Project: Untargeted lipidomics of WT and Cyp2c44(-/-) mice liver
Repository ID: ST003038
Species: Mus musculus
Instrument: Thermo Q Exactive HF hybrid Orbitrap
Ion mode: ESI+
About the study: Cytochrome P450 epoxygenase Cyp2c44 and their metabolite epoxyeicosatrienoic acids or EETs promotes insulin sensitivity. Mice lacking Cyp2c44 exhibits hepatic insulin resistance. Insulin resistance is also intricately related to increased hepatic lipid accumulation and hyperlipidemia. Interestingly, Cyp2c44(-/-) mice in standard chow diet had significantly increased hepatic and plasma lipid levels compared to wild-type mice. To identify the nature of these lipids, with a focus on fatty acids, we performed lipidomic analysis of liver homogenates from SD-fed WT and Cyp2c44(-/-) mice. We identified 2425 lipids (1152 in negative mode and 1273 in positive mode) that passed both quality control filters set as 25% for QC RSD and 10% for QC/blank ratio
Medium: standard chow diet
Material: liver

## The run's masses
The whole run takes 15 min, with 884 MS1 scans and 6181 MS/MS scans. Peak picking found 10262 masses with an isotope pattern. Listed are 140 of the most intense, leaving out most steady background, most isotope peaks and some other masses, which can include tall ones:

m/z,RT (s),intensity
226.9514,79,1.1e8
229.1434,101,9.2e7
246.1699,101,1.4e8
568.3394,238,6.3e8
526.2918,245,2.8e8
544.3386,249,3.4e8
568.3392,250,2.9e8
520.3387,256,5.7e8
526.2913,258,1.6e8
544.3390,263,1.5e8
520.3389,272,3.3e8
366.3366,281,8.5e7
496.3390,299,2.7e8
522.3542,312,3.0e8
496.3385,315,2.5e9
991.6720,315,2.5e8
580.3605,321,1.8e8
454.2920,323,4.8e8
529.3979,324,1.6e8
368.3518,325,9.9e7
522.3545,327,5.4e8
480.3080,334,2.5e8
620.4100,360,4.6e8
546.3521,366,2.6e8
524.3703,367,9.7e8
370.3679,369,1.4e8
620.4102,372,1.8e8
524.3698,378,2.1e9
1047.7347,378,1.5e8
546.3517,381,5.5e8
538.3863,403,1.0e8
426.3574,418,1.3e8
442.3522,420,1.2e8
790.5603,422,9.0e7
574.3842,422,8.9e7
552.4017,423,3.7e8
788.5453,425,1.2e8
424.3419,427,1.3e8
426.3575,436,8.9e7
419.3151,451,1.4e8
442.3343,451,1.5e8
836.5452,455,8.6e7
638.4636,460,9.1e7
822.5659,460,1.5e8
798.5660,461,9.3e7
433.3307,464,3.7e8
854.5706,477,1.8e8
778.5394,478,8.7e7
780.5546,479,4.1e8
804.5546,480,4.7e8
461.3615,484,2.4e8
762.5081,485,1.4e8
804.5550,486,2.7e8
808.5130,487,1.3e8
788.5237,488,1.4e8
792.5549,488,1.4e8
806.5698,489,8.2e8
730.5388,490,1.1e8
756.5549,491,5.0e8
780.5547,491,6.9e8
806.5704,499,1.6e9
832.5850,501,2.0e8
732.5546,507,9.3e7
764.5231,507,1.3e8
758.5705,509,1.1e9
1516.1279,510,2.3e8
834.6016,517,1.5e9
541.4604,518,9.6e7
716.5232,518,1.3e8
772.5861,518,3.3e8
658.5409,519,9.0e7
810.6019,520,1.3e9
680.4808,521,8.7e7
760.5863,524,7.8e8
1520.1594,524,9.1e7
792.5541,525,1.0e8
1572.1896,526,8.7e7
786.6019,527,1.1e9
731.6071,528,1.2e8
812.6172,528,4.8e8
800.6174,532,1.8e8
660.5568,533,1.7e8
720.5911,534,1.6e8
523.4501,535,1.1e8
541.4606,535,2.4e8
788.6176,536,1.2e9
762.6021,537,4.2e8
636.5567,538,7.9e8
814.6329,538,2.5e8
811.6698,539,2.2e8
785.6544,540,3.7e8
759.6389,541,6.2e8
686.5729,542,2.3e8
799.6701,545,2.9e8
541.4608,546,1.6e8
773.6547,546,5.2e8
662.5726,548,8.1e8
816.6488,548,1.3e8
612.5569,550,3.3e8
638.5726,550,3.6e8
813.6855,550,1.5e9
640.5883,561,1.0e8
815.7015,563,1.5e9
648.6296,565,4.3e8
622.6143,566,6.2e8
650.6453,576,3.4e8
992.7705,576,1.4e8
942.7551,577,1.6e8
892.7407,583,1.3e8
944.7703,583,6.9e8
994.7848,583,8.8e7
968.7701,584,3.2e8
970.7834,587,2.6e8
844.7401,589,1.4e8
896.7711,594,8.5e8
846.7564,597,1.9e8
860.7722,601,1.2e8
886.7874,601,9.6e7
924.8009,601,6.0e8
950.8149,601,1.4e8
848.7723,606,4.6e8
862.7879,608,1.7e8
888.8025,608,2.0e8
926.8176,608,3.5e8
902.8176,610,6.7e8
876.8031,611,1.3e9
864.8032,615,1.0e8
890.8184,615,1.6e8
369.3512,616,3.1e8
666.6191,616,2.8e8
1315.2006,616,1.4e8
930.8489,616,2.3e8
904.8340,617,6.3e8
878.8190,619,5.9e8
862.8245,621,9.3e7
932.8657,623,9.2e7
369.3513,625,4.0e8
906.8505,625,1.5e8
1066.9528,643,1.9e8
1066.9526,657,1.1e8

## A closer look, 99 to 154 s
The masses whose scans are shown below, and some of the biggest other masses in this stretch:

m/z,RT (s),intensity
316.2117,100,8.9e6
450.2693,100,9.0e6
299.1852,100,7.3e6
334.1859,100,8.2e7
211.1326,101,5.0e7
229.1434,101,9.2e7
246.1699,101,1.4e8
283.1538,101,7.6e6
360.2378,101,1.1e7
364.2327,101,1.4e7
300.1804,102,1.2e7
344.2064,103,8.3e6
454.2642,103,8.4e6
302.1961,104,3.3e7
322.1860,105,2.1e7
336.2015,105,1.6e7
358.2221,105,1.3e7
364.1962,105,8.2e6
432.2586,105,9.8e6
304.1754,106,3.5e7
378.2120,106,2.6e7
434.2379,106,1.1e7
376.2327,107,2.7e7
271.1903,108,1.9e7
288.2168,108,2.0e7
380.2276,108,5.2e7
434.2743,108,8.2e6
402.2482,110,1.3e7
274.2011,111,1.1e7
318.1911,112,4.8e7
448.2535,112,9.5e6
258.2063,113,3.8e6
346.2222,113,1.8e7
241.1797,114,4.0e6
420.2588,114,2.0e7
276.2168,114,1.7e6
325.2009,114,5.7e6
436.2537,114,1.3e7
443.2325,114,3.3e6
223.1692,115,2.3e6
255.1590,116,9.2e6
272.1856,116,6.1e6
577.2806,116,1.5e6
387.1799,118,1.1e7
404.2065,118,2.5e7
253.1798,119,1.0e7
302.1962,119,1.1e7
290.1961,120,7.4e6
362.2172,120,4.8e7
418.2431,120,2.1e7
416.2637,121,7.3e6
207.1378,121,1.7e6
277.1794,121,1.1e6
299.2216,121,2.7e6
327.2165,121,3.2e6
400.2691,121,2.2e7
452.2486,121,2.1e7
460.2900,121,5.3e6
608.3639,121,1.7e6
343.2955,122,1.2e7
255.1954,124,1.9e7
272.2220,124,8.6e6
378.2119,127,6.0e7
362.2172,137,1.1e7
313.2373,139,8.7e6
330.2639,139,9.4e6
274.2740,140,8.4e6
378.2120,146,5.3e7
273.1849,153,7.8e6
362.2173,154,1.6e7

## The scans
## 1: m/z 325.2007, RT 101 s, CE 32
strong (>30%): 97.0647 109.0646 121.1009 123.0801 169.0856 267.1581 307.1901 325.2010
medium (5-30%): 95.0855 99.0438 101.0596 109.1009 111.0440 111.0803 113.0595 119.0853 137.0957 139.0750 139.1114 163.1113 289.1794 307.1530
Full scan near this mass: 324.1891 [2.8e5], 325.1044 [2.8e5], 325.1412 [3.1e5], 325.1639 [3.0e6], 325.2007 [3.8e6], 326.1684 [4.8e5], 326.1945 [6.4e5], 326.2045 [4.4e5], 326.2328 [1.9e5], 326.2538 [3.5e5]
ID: Assigned ions: 267.1581 C15H23O4+, 169.0856 C9H13O3+, 109.0646 C7H9O+, 97.0647 C6H9O+. Composition C18H29O5+; not identified further. Estimated probability 0.99.

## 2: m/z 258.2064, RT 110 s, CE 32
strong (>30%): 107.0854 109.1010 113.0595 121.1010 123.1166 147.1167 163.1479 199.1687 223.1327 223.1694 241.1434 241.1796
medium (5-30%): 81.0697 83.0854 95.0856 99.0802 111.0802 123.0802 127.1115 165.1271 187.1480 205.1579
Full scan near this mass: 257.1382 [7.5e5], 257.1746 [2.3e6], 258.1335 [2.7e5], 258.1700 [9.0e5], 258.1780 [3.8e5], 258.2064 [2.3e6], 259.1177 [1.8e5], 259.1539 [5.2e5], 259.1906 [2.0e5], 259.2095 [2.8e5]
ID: Peaks explained: 223.1694 C14H23O2+, 199.1687 C12H23O2+. Composition C14H28NO3+; not identified further. Estimated probability 1.00.

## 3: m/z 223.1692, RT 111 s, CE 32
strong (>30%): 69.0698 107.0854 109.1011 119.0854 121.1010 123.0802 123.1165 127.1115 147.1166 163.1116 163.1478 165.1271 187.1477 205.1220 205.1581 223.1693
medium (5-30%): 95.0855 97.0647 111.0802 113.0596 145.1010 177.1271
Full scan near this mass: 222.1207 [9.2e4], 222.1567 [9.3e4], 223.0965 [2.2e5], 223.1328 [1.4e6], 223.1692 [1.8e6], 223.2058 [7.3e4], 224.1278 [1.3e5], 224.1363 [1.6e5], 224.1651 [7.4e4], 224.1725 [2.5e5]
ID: Assigned product ions: 147.1166 C11H15+, 109.1011 C8H13+. Composition C14H23O2+; not identified further. Estimated probability 1.00.

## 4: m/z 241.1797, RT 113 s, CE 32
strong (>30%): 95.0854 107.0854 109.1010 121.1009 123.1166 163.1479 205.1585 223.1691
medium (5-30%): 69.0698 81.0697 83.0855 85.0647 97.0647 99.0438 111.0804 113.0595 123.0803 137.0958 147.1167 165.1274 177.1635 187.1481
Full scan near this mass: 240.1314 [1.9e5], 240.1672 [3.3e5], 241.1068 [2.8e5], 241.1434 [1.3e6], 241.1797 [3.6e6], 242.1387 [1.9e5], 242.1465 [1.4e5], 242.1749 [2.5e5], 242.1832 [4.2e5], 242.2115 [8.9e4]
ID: Fragment formulas: 223.1691 C14H23O2+, 109.1010 C8H13+. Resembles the [M+H]+ spectrum of 7-methylidene-10-oxo-4-propan-2-ylundec-5-enoic acid (C=C(C=CC(CCC(=O)O)C(C)C)CCC(C)=O, m/z 253.1798); the precursor differs by -C. Likely C14H24O3, observed as [M+H]+. Treat the relationship as a lead only.

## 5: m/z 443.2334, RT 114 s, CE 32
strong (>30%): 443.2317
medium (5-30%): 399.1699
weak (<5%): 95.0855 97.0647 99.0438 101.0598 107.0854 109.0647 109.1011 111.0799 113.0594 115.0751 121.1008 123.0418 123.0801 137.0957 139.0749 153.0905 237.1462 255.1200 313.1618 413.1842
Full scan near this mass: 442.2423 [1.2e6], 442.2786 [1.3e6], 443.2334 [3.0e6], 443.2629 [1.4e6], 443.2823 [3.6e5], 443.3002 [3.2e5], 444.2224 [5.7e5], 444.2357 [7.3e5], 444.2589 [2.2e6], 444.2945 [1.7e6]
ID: Peaks explained: 413.1842 C26H25N2O3+, 399.1699 C25H23N2O3+, 99.0438 C5H7O2+, 97.0647 C6H9O+. Composition C28H31N2O3+; not identified further. Estimated probability 1.00.

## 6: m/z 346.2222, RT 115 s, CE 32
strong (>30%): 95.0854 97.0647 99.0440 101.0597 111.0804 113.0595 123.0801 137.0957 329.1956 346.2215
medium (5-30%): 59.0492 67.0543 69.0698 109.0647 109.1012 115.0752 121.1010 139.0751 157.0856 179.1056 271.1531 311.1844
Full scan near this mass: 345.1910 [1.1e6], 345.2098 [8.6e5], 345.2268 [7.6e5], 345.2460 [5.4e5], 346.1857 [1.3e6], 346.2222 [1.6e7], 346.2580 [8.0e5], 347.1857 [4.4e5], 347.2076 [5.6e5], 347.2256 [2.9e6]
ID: Fragments: 329.1956 C17H29O6+, 113.0595 C6H9O2+, 111.0804 C7H11O+, 99.0440 C5H7O2+, 97.0647 C6H9O+, 95.0854 C7H11+. Composition C17H32NO6+; not identified further. Estimated probability 0.95.

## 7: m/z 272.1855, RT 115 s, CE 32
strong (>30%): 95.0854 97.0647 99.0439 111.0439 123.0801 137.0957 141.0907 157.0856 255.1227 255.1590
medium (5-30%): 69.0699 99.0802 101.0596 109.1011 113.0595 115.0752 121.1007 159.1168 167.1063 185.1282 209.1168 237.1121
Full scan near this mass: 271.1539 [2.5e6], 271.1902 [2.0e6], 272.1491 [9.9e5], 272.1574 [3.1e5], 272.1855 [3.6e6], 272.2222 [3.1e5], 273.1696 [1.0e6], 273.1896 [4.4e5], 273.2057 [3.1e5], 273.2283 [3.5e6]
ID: Peaks explained: 137.0957 C9H13O+, 99.0439 C5H7O2+, 97.0647 C6H9O+. Composition C14H26NO4+; not identified further. Estimated probability 1.00.

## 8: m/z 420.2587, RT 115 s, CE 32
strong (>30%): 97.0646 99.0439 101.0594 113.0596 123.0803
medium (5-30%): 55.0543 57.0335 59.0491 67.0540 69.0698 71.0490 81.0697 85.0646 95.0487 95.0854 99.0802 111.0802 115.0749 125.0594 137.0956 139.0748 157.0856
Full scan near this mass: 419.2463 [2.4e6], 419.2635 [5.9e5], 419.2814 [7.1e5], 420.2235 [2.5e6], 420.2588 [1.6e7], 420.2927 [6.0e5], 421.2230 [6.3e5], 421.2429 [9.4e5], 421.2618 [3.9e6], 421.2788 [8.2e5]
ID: Assigned ions: 113.0596 C6H9O2+, 99.0439 C5H7O2+, 97.0646 C6H9O+. C20H38NO8+; most likely C20H34O8 as [M+NH4]+. No structure assigned. Estimated probability 0.93.

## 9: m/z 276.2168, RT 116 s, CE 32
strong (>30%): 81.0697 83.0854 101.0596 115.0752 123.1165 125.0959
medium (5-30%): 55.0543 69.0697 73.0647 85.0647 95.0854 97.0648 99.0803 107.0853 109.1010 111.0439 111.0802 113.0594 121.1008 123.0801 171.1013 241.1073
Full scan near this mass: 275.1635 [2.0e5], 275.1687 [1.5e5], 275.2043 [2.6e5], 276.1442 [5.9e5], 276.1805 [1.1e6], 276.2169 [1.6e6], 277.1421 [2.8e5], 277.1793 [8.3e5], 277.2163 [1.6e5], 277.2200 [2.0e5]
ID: Fragment formulas: 125.0959 C8H13O+, 115.0752 C6H11O2+, 109.1010 C8H13+, 101.0596 C5H9O2+, 83.0854 C6H11+, 81.0697 C6H9+. C14H30NO4+; most likely C14H26O4 as [M+NH4]+. No structure assigned. Estimated probability 0.91.

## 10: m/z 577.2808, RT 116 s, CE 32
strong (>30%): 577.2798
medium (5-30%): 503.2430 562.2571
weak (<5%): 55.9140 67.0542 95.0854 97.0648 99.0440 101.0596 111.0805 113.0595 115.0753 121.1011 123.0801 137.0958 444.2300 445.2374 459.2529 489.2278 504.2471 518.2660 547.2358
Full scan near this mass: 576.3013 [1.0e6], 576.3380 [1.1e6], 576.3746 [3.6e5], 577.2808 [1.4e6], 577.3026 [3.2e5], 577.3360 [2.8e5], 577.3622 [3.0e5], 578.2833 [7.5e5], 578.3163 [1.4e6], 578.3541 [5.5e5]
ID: Assigned ions: 503.2430 C32H31N4O2+, 99.0440 C5H7O2+, 97.0648 C6H9O+, 95.0854 C7H11+. C35H37N4O4+; most likely C35H36N4O4 as [M+H]+. No structure assigned. Estimated probability 0.92.
Ranked candidates for C35H36N4O4 [M+H]+:
- C=CC1=C(C)C2=NC1=CC1=NC(=CC3=NC(=CC4=NC(=C2)C(C)=C4CCC(=O)O)C(CCC(=O)OC)=C3C)C(CC)=C1C (in silico), p=0.04
- C=CC1=C(C)c2cc3[nH]c(cc4nc(cc5[nH]c(cc1[n+]2[CH2-])c(C)c5C=C)C(C)=C4CCC(=O)O)c(CCC(=O)O)c3C, p=0.03
- C=Cc1c(C)c2cc3[nH]c(cc4nc(cc5nc(cc1[nH]2)C(C)=C5CCC(=O)O)C(CCC(=O)OC)=C4C)c(C)c3C=C, p=0.03
- other, p=0.90

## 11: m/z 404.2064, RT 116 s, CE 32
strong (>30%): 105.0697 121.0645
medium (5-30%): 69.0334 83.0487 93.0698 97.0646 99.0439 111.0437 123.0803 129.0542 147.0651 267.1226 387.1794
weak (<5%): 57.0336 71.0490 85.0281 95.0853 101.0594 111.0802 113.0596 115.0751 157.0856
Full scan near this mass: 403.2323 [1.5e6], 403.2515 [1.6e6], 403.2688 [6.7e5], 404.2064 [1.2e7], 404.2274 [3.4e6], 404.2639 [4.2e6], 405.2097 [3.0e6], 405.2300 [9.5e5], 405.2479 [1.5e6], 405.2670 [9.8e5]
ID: Assigned product ions: 387.1794 C22H27O6+, 121.0645 C8H9O+, 105.0697 C8H9+, 97.0646 C6H9O+, 93.0698 C7H9+, 69.0334 C4H5O+. C22H30NO6+; most likely C22H26O6 as [M+NH4]+. No structure assigned. Estimated probability 0.94.
Ranked candidates for C22H26O6 [M+NH4]+:
- Cc1ccc(C2OC3COC(c4ccc(C)cc4)OC3C(C(O)CO)O2)cc1, p=0.47
- Cc1cccc(C2OC3COC(c4cccc(C)c4)OC3C(C(O)CO)O2)c1, p=0.06
- Cc1ccccc1C1OC2COC(c3ccccc3C)OC2C(C(O)CO)O1, p=0.05
- Cc1ccc(C2OCC(C3OC(c4ccc(C)cc4)OC3C(O)CO)O2)cc1, p=0.04
- other, p=0.38

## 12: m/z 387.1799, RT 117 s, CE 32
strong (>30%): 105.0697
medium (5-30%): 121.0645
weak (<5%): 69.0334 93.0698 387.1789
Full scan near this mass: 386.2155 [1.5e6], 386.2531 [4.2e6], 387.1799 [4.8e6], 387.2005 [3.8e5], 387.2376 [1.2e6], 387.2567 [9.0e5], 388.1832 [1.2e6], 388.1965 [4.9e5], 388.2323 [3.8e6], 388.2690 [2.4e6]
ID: Comes out with scan 11, and together they fit one molecule, C22H26O6, as [M+NH4]+ there and [M+H]+ here. Fragments: 121.0645 C8H9O+, 105.0697 C8H9+. [M+H]+ of C22H26O6; best candidate, uncertain: Cc1ccc(C2OC3COC(c4ccc(C)cc4)OC3C(C(O)CO)O2)cc1. Estimated probability 0.50.
Ranked candidates for C22H26O6 [M+H]+:
- Cc1ccc(C2OC3COC(c4ccc(C)cc4)OC3C(C(O)CO)O2)cc1, p=0.50
- Cc1ccc(C2OCC(C3OC(c4ccc(C)cc4)OC3C(O)CO)O2)cc1, p=0.05
- Cc1ccc(C2OCC(C(O)C(O)C3COC(c4ccc(C)cc4)O3)O2)cc1, p=0.04
- other, p=0.41

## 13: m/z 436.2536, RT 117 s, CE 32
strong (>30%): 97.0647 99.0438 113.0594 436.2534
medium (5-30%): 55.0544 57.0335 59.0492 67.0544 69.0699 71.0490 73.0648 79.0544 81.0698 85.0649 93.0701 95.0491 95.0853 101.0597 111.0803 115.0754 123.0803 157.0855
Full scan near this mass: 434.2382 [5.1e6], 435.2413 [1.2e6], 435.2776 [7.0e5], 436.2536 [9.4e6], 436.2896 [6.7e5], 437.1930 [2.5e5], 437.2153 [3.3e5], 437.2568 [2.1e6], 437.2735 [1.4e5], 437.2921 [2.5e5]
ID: Assigned ions: 99.0438 C5H7O2+, 97.0647 C6H9O+. C20H38NO9+; most likely C20H34O9 as [M+NH4]+. No structure assigned. Estimated probability 0.94.

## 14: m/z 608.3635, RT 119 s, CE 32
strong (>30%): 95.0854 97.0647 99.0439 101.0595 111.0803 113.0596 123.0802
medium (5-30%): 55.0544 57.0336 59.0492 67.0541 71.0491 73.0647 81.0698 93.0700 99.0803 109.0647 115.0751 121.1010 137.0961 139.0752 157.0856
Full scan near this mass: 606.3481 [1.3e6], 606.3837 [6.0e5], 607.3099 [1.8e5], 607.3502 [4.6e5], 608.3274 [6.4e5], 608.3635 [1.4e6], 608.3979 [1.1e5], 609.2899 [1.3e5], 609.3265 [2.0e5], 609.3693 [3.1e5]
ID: Small ions: 137.0961 C9H13O+, 95.0854 C7H11+, 59.0492 C3H7O+, 57.0336 C3H5O+, 55.0544 C4H7+. Tentative formulas, best first: C29H54NO12+, score 0.20.

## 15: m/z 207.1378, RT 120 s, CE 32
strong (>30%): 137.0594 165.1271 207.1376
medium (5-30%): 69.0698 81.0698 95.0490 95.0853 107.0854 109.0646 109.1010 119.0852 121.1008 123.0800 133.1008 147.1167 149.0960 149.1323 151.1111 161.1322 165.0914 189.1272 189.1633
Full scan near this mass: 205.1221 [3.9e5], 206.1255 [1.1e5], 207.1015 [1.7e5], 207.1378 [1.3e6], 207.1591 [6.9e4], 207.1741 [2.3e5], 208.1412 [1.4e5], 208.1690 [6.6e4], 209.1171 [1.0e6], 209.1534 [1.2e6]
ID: Assigned product ions: 189.1272 C13H17O+, 165.1271 C11H17O+, 149.1323 C11H17+, 149.0960 C10H13O+, 137.0594 C8H9O2+, 133.1008 C10H13+. Composition C13H19O2+; not identified further. Estimated probability 1.00.
Ranked candidates for C13H18O2 [M+H]+:
- 4-Oxo-b-ionone, CC(=O)C=CC1=C(C)C(=O)CCC1(C)C, p=0.11
- 3,5,5-trimethyl-4-[(E)-3-oxobut-1-enyl]cyclohex-2-en-1-one, CC(=O)C=CC1C(C)=CC(=O)CC1(C)C, p=0.06
- other, p=0.83

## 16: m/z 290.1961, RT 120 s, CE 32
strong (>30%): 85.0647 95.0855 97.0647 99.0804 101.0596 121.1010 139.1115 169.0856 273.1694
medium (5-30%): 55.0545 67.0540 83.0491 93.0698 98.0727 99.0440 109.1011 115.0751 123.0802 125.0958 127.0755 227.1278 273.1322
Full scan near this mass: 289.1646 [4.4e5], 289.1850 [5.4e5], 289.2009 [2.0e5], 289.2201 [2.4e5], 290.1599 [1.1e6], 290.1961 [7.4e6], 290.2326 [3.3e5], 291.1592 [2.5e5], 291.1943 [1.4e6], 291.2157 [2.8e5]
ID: Assigned product ions: 139.1115 C9H15O+, 99.0804 C6H11O+, 95.0855 C7H11+, 85.0647 C5H9O+. C14H28NO5+; most likely C14H24O5 as [M+NH4]+. No structure assigned. Estimated probability 0.95.

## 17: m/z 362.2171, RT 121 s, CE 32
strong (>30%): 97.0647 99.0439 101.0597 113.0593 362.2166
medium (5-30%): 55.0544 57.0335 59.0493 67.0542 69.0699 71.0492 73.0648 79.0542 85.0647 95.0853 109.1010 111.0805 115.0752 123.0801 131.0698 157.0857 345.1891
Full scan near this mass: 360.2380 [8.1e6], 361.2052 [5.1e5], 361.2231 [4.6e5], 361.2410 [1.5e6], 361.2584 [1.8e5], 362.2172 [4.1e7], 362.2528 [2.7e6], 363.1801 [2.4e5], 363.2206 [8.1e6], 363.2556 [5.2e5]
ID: Assigned ions: 113.0593 C6H9O2+, 101.0597 C5H9O2+, 99.0439 C5H7O2+, 97.0647 C6H9O+. C17H32NO7+; most likely C17H28O7 as [M+NH4]+. No structure assigned. Estimated probability 0.75.

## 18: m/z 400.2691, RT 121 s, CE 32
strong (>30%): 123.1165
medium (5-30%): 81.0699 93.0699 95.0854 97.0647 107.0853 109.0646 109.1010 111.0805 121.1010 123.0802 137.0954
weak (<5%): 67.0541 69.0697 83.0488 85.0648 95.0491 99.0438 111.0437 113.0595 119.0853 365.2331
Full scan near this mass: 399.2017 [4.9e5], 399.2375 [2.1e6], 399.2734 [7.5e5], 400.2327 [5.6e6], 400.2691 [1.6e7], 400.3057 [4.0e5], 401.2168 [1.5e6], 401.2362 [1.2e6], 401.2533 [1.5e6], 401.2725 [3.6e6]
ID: Assigned ions: 109.1010 C8H13+, 95.0854 C7H11+. C21H38NO6+; most likely C21H34O6 as [M+NH4]+. No structure assigned. Estimated probability 0.97.

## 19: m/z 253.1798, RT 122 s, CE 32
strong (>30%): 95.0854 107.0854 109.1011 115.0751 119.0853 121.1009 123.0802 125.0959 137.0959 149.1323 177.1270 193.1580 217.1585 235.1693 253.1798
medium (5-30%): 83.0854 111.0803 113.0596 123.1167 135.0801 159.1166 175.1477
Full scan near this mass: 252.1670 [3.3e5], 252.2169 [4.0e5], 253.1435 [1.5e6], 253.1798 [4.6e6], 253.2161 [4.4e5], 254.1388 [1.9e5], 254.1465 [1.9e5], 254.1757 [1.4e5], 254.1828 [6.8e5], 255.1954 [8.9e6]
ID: Peaks explained: 235.1693 C15H23O2+, 217.1585 C15H21O+, 109.1011 C8H13+. Composition C15H25O3+; not identified further. Estimated probability 1.00.

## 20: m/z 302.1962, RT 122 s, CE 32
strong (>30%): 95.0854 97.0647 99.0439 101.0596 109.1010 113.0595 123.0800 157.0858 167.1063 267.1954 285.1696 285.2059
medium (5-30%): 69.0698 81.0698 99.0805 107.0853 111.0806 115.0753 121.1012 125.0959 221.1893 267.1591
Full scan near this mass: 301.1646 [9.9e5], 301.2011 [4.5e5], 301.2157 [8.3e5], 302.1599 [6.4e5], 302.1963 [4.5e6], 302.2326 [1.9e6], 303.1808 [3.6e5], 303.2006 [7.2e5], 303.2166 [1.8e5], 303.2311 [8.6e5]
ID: Fragment formulas: 285.1696 C15H25O5+, 99.0439 C5H7O2+, 97.0647 C6H9O+. Composition C15H28NO5+; not identified further. Estimated probability 0.97.

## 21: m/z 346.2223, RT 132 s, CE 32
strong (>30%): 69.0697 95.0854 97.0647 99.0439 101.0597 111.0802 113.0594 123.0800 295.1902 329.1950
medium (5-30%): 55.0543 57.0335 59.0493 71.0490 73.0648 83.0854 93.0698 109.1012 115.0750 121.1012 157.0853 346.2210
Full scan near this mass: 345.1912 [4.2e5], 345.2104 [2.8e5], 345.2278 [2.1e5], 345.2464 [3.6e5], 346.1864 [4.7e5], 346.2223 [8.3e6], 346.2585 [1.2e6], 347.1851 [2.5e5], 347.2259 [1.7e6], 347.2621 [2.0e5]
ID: Fragment formulas: 113.0594 C6H9O2+, 111.0802 C7H11O+, 99.0439 C5H7O2+, 97.0647 C6H9O+. Composition C17H32NO6+; not identified further. Estimated probability 0.95.

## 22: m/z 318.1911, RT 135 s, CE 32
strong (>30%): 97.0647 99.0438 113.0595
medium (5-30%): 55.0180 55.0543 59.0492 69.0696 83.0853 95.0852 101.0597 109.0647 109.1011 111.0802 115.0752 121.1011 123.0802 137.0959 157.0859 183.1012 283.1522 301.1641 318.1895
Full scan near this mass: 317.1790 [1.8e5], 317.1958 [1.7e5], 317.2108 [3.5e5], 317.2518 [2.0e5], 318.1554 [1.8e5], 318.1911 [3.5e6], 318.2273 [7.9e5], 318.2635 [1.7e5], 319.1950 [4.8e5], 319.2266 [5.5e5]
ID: Assigned ions: 113.0595 C6H9O2+, 99.0438 C5H7O2+, 97.0647 C6H9O+. Composition C15H28NO6+; not identified further. Estimated probability 0.97.

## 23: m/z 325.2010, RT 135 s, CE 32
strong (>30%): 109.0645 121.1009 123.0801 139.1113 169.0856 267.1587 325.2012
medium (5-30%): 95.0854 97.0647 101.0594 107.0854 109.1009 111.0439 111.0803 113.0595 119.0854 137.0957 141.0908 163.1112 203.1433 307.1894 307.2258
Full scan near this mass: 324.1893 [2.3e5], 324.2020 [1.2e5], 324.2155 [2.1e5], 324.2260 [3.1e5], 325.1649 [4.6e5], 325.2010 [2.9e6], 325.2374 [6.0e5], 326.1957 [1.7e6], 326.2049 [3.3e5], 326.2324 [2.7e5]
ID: Fragment formulas: 267.1587 C15H23O4+, 169.0856 C9H13O3+, 139.1113 C9H15O+, 109.0645 C7H9O+. Composition C18H29O5+; not identified further. Estimated probability 0.99.

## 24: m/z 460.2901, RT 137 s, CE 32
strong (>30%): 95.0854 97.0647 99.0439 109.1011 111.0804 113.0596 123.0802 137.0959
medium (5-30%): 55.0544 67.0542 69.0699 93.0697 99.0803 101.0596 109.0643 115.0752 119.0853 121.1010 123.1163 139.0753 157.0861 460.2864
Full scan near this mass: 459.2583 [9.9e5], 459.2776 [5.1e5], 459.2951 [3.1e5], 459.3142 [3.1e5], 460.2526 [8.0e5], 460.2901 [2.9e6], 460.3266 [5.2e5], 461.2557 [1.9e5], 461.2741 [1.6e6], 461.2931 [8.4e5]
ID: Fragment formulas: 113.0596 C6H9O2+, 99.0439 C5H7O2+, 97.0647 C6H9O+, 95.0854 C7H11+. Ion formula probably C23H42NO8+. Estimated probability 0.80.

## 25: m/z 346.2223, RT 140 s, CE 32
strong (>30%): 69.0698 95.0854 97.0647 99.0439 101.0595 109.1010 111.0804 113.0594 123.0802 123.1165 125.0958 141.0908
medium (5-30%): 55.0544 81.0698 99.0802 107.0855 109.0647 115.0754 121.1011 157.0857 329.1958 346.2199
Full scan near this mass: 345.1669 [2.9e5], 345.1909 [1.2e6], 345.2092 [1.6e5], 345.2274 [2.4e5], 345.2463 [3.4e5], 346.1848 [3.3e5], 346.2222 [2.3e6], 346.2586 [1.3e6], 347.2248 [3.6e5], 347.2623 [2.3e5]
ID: Assigned ions: 113.0594 C6H9O2+, 99.0439 C5H7O2+, 97.0647 C6H9O+, 95.0854 C7H11+. Composition C17H32NO6+; not identified further. Estimated probability 0.96.

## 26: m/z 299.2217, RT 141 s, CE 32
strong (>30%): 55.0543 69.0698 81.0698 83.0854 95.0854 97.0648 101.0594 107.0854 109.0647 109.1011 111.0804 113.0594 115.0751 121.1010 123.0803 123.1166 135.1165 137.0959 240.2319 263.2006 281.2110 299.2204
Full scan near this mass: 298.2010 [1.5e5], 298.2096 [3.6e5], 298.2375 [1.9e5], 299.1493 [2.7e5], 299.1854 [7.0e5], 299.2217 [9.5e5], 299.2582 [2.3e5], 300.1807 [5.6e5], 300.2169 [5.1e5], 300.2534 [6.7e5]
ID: Peaks explained: 263.2006 C17H27O2+, 109.1011 C8H13+, 95.0854 C7H11+, 83.0854 C6H11+. Composition C17H31O4+; not identified further. Estimated probability 1.00.

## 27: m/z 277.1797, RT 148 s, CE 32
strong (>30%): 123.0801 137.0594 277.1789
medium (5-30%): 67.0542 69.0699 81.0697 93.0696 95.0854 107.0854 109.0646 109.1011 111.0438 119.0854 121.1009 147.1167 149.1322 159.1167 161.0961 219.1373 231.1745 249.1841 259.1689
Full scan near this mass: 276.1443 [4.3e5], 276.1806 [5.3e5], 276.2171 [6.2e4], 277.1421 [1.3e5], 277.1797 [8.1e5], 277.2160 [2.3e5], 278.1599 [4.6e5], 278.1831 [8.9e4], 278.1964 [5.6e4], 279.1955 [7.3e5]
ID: Assigned ions: 137.0594 C8H9O2+, 109.1011 C8H13+, 81.0697 C6H9+. Composition C17H25O3+; not identified further. Estimated probability 1.00.

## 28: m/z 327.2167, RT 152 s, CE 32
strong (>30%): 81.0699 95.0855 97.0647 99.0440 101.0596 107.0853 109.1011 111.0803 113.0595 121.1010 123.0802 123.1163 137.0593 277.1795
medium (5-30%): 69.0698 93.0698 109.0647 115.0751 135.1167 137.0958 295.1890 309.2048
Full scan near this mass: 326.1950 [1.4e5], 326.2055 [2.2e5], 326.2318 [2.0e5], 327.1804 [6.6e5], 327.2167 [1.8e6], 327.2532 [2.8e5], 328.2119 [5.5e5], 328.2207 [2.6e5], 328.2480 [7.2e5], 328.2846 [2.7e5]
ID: Assigned product ions: 277.1795 C17H25O3+, 137.0593 C8H9O2+, 113.0595 C6H9O2+, 99.0440 C5H7O2+, 97.0647 C6H9O+, 95.0855 C7H11+. Composition C18H31O5+; not identified further. Estimated probability 0.99.

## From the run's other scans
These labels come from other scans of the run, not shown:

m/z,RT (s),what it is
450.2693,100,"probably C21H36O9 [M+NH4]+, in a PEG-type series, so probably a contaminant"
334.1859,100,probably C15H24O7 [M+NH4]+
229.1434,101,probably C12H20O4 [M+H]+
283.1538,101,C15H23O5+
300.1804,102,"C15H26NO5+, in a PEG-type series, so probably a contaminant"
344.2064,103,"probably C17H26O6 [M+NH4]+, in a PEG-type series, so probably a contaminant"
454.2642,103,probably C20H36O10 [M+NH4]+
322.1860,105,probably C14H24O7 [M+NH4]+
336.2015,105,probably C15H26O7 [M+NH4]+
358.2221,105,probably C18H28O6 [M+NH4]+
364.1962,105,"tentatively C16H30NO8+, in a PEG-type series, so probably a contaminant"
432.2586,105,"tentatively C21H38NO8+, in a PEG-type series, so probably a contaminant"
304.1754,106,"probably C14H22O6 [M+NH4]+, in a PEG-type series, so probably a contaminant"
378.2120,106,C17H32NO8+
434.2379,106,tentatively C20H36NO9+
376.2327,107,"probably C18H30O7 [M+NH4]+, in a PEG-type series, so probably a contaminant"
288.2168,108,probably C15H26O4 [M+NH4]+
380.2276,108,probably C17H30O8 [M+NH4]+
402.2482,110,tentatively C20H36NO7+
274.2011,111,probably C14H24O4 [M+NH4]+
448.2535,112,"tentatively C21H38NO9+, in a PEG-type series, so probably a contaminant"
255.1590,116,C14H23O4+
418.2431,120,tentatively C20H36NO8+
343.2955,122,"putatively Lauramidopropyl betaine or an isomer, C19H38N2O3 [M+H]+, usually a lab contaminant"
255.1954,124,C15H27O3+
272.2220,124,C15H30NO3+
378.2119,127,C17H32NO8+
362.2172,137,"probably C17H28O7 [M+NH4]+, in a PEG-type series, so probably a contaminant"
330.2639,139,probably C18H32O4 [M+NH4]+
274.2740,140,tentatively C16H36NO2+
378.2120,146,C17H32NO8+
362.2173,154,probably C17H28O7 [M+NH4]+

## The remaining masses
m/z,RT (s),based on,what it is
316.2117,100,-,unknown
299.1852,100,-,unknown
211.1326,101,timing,probably [M+H-H2O]+ of the molecule that gives 229.1434 (C12H20O4)
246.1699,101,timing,probably [M+NH4]+ of the molecule that gives 229.1434 (C12H20O4)
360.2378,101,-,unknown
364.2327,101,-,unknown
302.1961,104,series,"probably a PEG-type polymer or detergent, one of a series with steps of C2H4O"
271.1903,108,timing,probably [M+H]+ of the molecule that gives 288.2168 (C15H26O4)
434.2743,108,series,"probably a PEG-type polymer or detergent, one of a series with steps of C2H4O"
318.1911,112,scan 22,"C15H28NO6+, in a PEG-type series, so probably a contaminant"
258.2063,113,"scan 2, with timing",probably [M+NH4]+ of the molecule that gives 241.1797 (C14H24O3)
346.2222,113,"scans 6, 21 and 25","C17H32NO6+, in a PEG-type series, so probably a contaminant"
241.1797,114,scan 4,probably C14H24O3 [M+H]+
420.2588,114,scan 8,"probably C20H34O8 [M+NH4]+, in a PEG-type series, so probably a contaminant"
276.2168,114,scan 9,probably C14H26O4 [M+NH4]+
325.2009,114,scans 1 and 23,C18H29O5+
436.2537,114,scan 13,"probably C20H34O9 [M+NH4]+, in a PEG-type series, so probably a contaminant"
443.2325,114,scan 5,C28H31N2O3+
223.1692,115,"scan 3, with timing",probably [M+H-H2O]+ of the molecule that gives 241.1797 (C14H24O3)
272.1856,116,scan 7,C14H26NO4+
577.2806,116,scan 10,probably C35H36N4O4 [M+H]+
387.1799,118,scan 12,"tentatively Cc1ccc(C2OC3COC(c4ccc(C)cc4)OC3C(C(O)CO)O2)cc1, C22H26O6 [M+H]+"
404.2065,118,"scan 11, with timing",probably [M+NH4]+ of the molecule that gives 387.1799 (C22H26O6)
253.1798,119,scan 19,C15H25O3+
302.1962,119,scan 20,"C15H28NO5+, in a PEG-type series, so probably a contaminant"
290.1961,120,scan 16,probably C14H24O5 [M+NH4]+
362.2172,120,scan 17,"probably C17H28O7 [M+NH4]+, in a PEG-type series, so probably a contaminant"
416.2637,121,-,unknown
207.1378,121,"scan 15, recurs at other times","C13H19O2+ (perhaps background, or a peak's tail)"
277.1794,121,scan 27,C17H25O3+
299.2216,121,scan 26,C17H31O4+
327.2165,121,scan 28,C18H31O5+
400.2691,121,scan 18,probably C21H34O6 [M+NH4]+
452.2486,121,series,"probably a PEG-type polymer or detergent, one of a series with steps of C2H4O"
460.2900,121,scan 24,tentatively C23H42NO8+
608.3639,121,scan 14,unknown
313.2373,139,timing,probably [M+H]+ of the molecule that gives 330.2639 (C18H32O4)
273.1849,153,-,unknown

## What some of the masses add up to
- At 101 s, 3 masses probably come from one molecule, C12H20O4: 229.1434 [M+H]+, 246.1699 [M+NH4]+ and 211.1326 [M+H-H2O]+.
- At 108 s, 2 masses probably come from one molecule, C15H26O4: 288.2168 [M+NH4]+ and 271.1903 [M+H]+.
- At 114 s, 3 masses probably come from one molecule, C14H24O3: 241.1797 [M+H]+, 258.2063 [M+NH4]+ and 223.1692 [M+H-H2O]+.
- At 118 s, 2 masses probably come from one molecule, tentatively Cc1ccc(C2OC3COC(c4ccc(C)cc4)OC3C(C(O)CO)O2)cc1 (C22H26O6): 387.1799 [M+H]+ and 404.2065 [M+NH4]+.
- At 139 s, 2 masses probably come from one molecule, C18H32O4: 330.2639 [M+NH4]+ and 313.2373 [M+H]+.